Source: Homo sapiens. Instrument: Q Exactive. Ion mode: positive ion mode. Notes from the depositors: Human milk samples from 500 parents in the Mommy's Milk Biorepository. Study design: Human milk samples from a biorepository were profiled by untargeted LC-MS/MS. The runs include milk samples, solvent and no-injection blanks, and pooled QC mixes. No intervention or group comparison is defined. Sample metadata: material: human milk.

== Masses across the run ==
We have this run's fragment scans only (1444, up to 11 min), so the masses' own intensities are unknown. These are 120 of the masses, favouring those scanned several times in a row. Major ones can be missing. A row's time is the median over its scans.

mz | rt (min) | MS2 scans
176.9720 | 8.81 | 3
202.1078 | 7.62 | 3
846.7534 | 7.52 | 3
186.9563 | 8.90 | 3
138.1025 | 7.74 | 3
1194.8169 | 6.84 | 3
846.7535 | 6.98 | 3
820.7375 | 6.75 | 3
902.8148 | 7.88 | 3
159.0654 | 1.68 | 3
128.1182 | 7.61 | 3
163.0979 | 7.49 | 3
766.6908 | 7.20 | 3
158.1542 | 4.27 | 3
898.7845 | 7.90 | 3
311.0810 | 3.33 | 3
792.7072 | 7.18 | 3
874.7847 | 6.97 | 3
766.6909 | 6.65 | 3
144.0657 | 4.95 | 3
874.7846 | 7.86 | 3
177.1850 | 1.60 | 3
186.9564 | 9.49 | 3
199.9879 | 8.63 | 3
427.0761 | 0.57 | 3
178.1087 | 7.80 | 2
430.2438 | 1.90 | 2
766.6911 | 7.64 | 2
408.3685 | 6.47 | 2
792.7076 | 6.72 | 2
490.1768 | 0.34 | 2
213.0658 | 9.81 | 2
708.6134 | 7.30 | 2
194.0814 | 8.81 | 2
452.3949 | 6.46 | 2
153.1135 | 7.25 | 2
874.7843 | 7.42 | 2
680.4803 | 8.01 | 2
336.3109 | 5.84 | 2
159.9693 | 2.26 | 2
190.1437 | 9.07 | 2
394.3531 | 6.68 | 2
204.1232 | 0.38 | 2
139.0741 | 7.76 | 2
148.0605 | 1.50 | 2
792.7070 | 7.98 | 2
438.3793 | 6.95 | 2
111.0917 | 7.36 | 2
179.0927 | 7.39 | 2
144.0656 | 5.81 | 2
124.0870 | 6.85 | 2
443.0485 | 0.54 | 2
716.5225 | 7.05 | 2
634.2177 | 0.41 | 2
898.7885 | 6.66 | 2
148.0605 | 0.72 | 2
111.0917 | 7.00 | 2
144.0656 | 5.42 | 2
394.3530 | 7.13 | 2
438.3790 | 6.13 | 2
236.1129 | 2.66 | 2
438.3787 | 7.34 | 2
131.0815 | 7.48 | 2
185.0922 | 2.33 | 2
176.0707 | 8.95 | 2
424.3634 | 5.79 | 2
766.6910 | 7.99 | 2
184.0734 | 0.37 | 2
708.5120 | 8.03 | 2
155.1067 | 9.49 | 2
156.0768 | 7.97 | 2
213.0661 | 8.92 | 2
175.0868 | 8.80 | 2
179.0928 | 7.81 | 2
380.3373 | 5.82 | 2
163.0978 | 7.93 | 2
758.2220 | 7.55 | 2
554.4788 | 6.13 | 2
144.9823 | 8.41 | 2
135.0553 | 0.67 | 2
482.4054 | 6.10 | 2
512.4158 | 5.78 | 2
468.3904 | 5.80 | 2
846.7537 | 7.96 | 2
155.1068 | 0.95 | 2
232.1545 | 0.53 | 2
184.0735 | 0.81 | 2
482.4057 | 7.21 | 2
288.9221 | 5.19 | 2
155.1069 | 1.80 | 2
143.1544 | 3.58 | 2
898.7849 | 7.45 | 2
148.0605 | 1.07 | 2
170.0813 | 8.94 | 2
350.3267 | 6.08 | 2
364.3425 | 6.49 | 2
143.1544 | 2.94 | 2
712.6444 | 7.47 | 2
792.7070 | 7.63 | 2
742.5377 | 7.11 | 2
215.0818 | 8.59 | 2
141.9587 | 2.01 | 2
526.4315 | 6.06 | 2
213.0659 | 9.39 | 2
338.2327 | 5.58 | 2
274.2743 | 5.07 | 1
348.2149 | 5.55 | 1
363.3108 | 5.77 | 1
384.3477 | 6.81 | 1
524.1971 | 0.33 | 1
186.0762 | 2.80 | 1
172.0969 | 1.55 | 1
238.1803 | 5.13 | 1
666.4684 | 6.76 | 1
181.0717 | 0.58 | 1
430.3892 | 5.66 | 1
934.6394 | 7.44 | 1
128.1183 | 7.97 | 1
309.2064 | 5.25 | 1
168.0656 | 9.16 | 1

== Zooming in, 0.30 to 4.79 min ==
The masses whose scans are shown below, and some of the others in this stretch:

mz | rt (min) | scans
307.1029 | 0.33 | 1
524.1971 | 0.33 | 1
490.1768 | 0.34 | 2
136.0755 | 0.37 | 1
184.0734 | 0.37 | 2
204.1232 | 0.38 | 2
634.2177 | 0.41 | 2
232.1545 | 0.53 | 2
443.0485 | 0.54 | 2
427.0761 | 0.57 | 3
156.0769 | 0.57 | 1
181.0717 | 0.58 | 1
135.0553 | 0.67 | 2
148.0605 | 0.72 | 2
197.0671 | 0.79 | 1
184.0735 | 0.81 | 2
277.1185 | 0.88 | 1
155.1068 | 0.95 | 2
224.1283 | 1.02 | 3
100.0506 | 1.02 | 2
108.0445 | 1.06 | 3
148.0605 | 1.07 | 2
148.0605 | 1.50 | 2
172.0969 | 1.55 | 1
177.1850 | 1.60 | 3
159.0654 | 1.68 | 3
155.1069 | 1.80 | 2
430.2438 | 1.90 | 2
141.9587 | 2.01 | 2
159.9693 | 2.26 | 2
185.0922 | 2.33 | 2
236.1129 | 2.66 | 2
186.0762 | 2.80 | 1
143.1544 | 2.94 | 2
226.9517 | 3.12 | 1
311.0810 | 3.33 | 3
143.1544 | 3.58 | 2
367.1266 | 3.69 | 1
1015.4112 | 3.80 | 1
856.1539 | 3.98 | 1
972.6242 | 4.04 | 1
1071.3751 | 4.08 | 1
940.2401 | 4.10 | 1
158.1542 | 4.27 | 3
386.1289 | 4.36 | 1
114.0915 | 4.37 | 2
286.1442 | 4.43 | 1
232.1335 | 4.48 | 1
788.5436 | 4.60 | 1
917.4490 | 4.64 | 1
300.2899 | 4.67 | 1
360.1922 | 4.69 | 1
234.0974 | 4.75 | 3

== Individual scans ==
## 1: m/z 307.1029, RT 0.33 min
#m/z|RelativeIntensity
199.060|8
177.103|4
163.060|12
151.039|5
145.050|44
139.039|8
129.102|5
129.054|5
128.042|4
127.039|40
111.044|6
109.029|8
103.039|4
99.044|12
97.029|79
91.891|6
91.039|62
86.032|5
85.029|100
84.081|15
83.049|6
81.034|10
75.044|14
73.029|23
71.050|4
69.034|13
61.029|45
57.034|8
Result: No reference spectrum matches. No formula scored well. Precursor loses C6H10O5 to 145.050, C6H12O6 to 127.039. Small ions: 163.060 C6H11O5+, 145.050 C6H9O4+, 139.039 C7H7O3+, 127.039 C6H7O3+, 111.044 C6H7O2+, 109.029 C6H5O2+, 99.044 C5H7O2+, 97.029 C5H5O2+, 91.039 C3H7O3+, 85.029 C4H5O2+, 84.081 C5H10N+, 83.049 C5H7O+, 81.034 C5H5O+, 75.044 C3H7O2+, 73.029 C3H5O2+, 69.034 C4H5O+, 61.029 C2H5O2+.

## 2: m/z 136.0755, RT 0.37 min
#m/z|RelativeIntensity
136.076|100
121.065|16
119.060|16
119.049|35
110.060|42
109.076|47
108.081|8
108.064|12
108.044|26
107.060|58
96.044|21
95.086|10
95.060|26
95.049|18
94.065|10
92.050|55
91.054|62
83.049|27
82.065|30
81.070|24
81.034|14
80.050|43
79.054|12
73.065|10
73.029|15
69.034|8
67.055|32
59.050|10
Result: Best ion formula, uncertain: C8H10NO+.
Peak assignments: 59.050 = C3H7O+; 67.055 = C5H7+; 69.034 = C4H5O+; 79.054 = C6H7+; 80.050 = C5H6N+; 81.034 = C5H5O+; 81.070 = C6H9+; 82.065 = C5H8N+; 83.049 = C5H7O+; 91.054 = C7H7+; 92.050 = C6H6N+; 94.065 = C6H8N+; 95.049 = C6H7O+; 96.044 = C5H6NO+; 108.044 = C6H6NO+; 108.081 = C7H10N+; 110.060 = C6H8NO+; 119.049 = C8H7O+; 136.076 = precursor

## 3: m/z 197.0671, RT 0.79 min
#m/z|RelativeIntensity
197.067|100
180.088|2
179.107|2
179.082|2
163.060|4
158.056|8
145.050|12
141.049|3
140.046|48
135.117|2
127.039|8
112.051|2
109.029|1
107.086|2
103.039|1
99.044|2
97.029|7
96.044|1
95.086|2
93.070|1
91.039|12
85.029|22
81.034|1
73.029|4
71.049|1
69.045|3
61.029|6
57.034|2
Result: Formula only (level 4): C7H8N4O3, [M+H]+.
Peak assignments: 61.029 = C2H5O2+; 69.045 = C3H5N2+; 73.029 = C3H5O2+; 85.029 = C4H5O2+; 91.039 = C3H7O3+; 97.029 = C5H5O2+; 99.044 = C5H7O2+; 112.051 = C4H6N3O+; 140.046 = C5H6N3O2+; 158.056 = C5H8N3O3+; 197.067 = precursor

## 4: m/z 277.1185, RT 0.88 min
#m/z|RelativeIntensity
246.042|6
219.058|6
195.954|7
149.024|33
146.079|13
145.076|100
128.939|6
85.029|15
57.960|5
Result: Best ion formula, uncertain: C14H17N2O4+.
Peak assignments: 85.029 = C4H5O2+; 145.076 = C9H9N2+; 149.024 = C8H5O3+

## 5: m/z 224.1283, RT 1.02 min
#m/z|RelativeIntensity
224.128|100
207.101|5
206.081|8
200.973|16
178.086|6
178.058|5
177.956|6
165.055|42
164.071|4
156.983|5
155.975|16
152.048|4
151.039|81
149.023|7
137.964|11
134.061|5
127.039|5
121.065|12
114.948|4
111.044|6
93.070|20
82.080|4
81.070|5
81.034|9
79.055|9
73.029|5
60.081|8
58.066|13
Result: The ion is C12H18NO3+.
Peak assignments: 58.066 = C3H8N+; 60.081 = C3H10N+; 73.029 = C3H5O2+; 79.055 = C6H7+; 81.034 = C5H5O+; 81.070 = C6H9+; 93.070 = C7H9+; 111.044 = C6H7O2+; 121.065 = C8H9O+; 127.039 = C6H7O3+; 134.061 = C8H8NO+; 151.039 = C8H7O3+; 164.071 = C9H10NO2+; 165.055 = C9H9O3+; 178.086 = C10H12NO2+; 207.101 = C12H15O3+; 224.128 = precursor

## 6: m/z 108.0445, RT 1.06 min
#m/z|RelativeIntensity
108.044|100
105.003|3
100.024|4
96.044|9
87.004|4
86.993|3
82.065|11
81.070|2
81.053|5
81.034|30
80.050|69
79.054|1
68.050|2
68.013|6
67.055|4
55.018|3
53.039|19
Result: The ion is C6H6NO+.
Peak assignments: 53.039 = C4H5+; 55.018 = C3H3O+; 68.013 = C3H2NO+; 80.050 = C5H6N+; 81.034 = C5H5O+; 108.044 = precursor
Chance of each structure: 3-amino-4-hydroxycyclohexa-2,5-dien-1-one, NC1=CC(=O)C=CC1O as [M+H-H2O]+ 18%; Pyridine-3-carbaldehyde, O=Cc1cccnc1 as [M+H]+ 5%; none of these 77%

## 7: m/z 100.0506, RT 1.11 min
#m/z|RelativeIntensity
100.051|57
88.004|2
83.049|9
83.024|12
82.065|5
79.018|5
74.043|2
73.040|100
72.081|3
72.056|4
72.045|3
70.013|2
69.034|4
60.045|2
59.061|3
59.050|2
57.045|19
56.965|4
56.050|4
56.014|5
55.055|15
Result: C3H6N3O+; most likely C3H5N3O as [M+H]+. No structure assigned.
Peak assignments: 56.014 = C2H2NO+; 57.045 = C2H5N2+; 73.040 = C2H5N2O+; 83.024 = C3H3N2O+; 100.051 = precursor
Chance of each structure for C3H5N3O [M+H]+: cyanomethylurea, N#CCNC(N)=O 13%; 5-amino-1H-imidazol-4-ol, Nc1[nH]cnc1O 7%; N=C1OC(=N)C1N (in silico) 6%; 4-amino-1,3-dihydroimidazol-2-one, Nc1c[nH]c(=O)[nH]1 5%; 2,5-dihydro-1H-1,3,5-triazin-6-one, O=C1NC=NCN1 5%; none of these 64%

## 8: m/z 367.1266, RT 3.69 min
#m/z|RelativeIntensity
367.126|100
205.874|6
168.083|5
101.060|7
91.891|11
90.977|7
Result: The ion is C18H20N2NaO5+. This ion alone may not settle the call.

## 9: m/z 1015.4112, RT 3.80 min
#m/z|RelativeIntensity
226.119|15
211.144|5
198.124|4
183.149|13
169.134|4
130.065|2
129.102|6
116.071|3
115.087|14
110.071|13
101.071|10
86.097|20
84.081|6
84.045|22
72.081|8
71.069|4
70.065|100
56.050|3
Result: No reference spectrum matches. No formula scored well. Small ions: 129.102 C6H13N2O+, 115.087 C5H11N2O+, 110.071 C5H8N3+, 101.071 C4H9N2O+, 86.097 C5H12N+, 84.081 C5H10N+, 84.045 C4H6NO+, 72.081 C4H10N+, 70.065 C4H8N+. Commonly read as 86.097 (leucine or isoleucine immonium), 84.045 (glutamate or glutamine fragment), 70.065 (proline immonium), though other structures fit.

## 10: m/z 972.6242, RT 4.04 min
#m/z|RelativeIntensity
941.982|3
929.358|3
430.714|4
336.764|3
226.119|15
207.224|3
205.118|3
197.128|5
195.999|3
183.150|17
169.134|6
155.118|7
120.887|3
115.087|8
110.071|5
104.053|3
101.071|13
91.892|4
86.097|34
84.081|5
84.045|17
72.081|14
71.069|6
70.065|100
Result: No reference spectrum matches. No formula scored well. Small ions: 169.134 C9H17N2O+, 155.118 C8H15N2O+, 115.087 C5H11N2O+, 110.071 C5H8N3+, 101.071 C4H9N2O+, 86.097 C5H12N+, 84.081 C5H10N+, 84.045 C4H6NO+, 72.081 C4H10N+, 70.065 C4H8N+. Commonly read as 86.097 (leucine or isoleucine immonium), 84.045 (glutamate or glutamine fragment), 70.065 (proline immonium), though other structures fit.

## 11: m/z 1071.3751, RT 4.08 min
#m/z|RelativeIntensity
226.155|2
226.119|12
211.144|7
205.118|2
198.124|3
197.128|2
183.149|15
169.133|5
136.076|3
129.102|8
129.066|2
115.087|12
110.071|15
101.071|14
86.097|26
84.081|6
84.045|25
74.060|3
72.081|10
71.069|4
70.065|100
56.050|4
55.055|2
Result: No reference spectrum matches. No formula scored well. Small ions: 129.102 C6H13N2O+, 115.087 C5H11N2O+, 110.071 C5H8N3+, 101.071 C4H9N2O+, 86.097 C5H12N+, 84.081 C5H10N+, 84.045 C4H6NO+, 72.081 C4H10N+, 70.065 C4H8N+. Commonly read as 86.097 (leucine or isoleucine immonium), 84.045 (glutamate or glutamine fragment), 70.065 (proline immonium), though other structures fit.

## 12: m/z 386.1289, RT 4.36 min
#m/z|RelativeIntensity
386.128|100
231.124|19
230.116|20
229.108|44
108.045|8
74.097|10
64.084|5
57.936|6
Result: C18H20N5O3S+; most likely C18H19N5O3S as [M+H]+. No structure assigned. Class: Benzene and substituted derivatives.
Peak assignments: 74.097 = C4H12N+; 108.045 = C6H6NO+; 229.108 = C12H13N4O+; 230.116 = C12H14N4O+•; 231.124 = C12H15N4O+; 386.128 = precursor
Chance of each structure for C18H19N5O3S [M+H]+: Nc1ccc(S(=O)(=O)Nc2nc3ccccc3nc2N2CCOCC2)cc1 11%; none of these 89%

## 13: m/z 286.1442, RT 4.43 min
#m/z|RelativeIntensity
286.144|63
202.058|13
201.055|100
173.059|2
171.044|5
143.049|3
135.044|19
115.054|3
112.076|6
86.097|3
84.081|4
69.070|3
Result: C17H19NO3, seen as [M+H]+. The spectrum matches Piperine, O=C(C=CC=Cc1ccc2c(c1)OCO2)N1CCCCC1 (MSI level 2).
Peak assignments: 84.081 = C5H10N+ tetrahydropyridinium (piperidine type); 86.097 = C5H12N+ from *N1CCCCC1; 112.076 = C6H10NO+ from *C(=O)N1CCCCC1; 115.054 = C9H7+; 135.044 = C8H7O2+; 143.049 = C10H7O+; 171.044 = C11H7O2+; 173.059 = C11H9O2+ from *C=CC=Cc1ccc2c(c1)OCO2; 201.055 = C12H9O3+ from *C(=O)C=CC=Cc1ccc2c(c1)OCO2; 286.144 = precursor

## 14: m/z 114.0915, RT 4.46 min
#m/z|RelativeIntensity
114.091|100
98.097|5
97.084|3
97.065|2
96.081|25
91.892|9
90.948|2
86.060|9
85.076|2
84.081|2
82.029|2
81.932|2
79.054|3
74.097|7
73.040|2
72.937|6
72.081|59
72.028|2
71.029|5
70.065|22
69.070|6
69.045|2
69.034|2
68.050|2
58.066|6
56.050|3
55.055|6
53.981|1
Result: The ion is C6H12NO+.
Peak assignments: 55.055 = C4H7+; 56.050 = C3H6N+; 58.066 = C3H8N+; 69.070 = C5H9+; 70.065 = C4H8N+; 72.081 = C4H10N+; 79.054 = C6H7+; 86.060 = C4H8NO+; 96.081 = C6H10N+; 114.091 = precursor

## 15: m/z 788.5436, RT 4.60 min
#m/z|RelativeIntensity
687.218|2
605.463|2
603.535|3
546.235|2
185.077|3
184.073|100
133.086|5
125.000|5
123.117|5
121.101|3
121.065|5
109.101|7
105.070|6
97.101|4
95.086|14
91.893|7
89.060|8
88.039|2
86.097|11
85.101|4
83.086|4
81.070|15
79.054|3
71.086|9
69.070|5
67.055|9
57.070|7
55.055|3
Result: C42H79NO10P+; most likely C42H78NO10P as [M+H]+. No structure assigned.
Peak assignments: 57.070 = C4H9+; 67.055 = C5H7+; 69.070 = C5H9+; 71.086 = C5H11+; 81.070 = C6H9+; 85.101 = C6H13+; 86.097 = C5H12N+; 95.086 = C7H11+; 97.101 = C7H13+; 105.070 = C8H9+; 109.101 = C8H13+; 121.065 = C8H9O+; 123.117 = C9H15+; 125.000 = C2H6O4P+; 184.073 = C5H15NO4P+

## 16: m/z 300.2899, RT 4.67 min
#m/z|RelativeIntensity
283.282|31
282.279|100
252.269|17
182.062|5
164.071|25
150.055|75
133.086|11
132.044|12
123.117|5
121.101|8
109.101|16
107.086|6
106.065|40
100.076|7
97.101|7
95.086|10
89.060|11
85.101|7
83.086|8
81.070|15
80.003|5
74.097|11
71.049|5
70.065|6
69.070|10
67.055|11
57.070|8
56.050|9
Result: C18H38NO2+; most likely C18H37NO2 as [M+H]+. No structure assigned.
Peak assignments: 56.050 = C3H6N+; 57.070 = C4H9+; 67.055 = C5H7+; 69.070 = C5H9+; 70.065 = C4H8N+; 71.049 = C4H7O+; 74.097 = C4H12N+; 81.070 = C6H9+; 83.086 = C6H11+; 85.101 = C6H13+; 95.086 = C7H11+; 97.101 = C7H13+; 100.076 = C5H10NO+; 107.086 = C8H11+; 109.101 = C8H13+; 121.101 = C9H13+; 123.117 = C9H15+; 252.269 = C17H34N+; 282.279 = C18H36NO+

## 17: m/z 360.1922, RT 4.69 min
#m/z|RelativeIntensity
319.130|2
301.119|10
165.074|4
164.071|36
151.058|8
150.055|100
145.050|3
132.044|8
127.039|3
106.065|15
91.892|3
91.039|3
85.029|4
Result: C19H26N3O4+; most likely C19H22N2O4 as [M+NH4]+. No structure assigned.
Peak assignments: 85.029 = C4H5O2+; 106.065 = C7H8N+; 132.044 = C8H6NO+; 150.055 = C8H8NO2+; 164.071 = C9H10NO2+; 301.119 = C16H17N2O4+
Chance of each structure for C19H22N2O4 [M+NH4]+: COC(=O)Nc1ccc(Cc2ccc(NC(=O)OC(C)C)cc2)cc1 (in silico) 21%; CCCOC(=O)Nc1ccc(Cc2ccc(NC(=O)OC)cc2)cc1 5%; none of these 74%

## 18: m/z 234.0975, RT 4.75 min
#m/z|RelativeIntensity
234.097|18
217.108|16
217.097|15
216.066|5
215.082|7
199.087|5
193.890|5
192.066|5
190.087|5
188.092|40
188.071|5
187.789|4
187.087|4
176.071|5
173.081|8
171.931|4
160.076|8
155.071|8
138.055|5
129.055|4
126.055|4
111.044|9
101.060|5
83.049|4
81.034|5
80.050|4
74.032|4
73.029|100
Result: The ion is C9H16NO6+.
Peak assignments: 73.029 = C3H5O2+; 80.050 = C5H6N+; 81.034 = C5H5O+; 83.049 = C5H7O+; 101.060 = C5H9O2+; 111.044 = C6H7O2+; 126.055 = C6H8NO2+; 129.055 = C6H9O3+; 138.055 = C7H8NO2+; 155.071 = C8H11O3+; 173.081 = C8H13O4+; 188.092 = C8H14NO4+; 234.097 = precursor
Chance of each structure for C9H15NO6 [M+H]+: 2-[bis(2-formyloxyethyl)amino]ethyl formate, O=COCCN(CCOC=O)CCOC=O 16%; 2-[(1-carboxy-2-methylpropyl)amino]butanedioic acid, CC(C)C(NC(CC(=O)O)C(=O)O)C(=O)O 4%; 2-[[(1S)-1-carboxyethyl]amino]hexanedioic acid, CC(NC(CCCC(=O)O)C(=O)O)C(=O)O 3%; none of these 77%

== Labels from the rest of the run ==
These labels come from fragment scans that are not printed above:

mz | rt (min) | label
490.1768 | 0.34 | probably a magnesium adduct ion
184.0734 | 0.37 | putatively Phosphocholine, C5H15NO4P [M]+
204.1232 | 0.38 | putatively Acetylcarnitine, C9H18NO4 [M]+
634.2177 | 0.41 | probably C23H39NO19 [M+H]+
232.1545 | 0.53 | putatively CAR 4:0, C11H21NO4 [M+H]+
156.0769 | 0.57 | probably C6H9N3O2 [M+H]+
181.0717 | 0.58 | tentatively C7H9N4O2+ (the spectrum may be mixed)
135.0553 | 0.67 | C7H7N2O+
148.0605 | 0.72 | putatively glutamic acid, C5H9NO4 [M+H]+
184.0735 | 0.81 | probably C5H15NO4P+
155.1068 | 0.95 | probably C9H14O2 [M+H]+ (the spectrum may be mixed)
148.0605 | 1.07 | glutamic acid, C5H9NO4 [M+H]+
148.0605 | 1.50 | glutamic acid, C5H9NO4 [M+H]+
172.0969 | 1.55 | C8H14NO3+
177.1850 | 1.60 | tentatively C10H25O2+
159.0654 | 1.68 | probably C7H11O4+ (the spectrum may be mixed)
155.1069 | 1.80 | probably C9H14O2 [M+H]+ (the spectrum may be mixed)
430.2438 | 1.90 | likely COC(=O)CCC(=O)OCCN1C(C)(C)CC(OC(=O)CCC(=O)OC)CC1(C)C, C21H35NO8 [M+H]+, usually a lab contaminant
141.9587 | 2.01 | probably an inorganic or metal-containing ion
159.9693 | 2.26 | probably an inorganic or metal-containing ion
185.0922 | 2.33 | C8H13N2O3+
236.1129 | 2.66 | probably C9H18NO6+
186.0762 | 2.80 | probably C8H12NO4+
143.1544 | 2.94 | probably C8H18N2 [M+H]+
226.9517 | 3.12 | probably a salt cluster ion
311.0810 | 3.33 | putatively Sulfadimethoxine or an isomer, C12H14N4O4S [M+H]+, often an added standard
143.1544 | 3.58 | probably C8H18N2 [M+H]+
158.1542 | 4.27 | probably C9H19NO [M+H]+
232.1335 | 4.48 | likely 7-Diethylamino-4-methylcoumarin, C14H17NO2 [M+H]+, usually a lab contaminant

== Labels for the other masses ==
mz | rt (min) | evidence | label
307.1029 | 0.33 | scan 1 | unlabelled
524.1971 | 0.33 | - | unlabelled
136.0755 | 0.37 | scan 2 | tentatively C8H10NO+
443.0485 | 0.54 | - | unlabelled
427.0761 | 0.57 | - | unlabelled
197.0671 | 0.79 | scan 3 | probably C7H8N4O3 [M+H]+
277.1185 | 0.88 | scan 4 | tentatively C14H17N2O4+
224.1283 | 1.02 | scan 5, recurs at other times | C12H18NO3+ (perhaps background, or a peak's tail)
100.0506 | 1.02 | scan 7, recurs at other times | probably C3H5N3O [M+H]+ (perhaps background, or a peak's tail)
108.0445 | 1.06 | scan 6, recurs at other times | C6H6NO+ (perhaps background, or a peak's tail)
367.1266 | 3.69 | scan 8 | probably C18H20N2NaO5+
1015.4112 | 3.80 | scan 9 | unlabelled
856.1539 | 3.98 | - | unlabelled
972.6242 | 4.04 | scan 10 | unlabelled
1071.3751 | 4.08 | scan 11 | unlabelled
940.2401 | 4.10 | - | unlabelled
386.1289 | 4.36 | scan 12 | probably C18H19N5O3S [M+H]+
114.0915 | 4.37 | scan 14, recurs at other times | C6H12NO+ (perhaps background, or a peak's tail)
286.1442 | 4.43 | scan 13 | putatively Piperine, C17H19NO3 [M+H]+
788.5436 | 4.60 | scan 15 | probably C42H78NO10P [M+H]+
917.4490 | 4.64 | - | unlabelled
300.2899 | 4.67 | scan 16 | probably C18H37NO2 [M+H]+
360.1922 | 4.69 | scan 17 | probably C19H22N2O4 [M+NH4]+
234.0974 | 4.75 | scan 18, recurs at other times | C9H16NO6+ (perhaps background, or a peak's tail)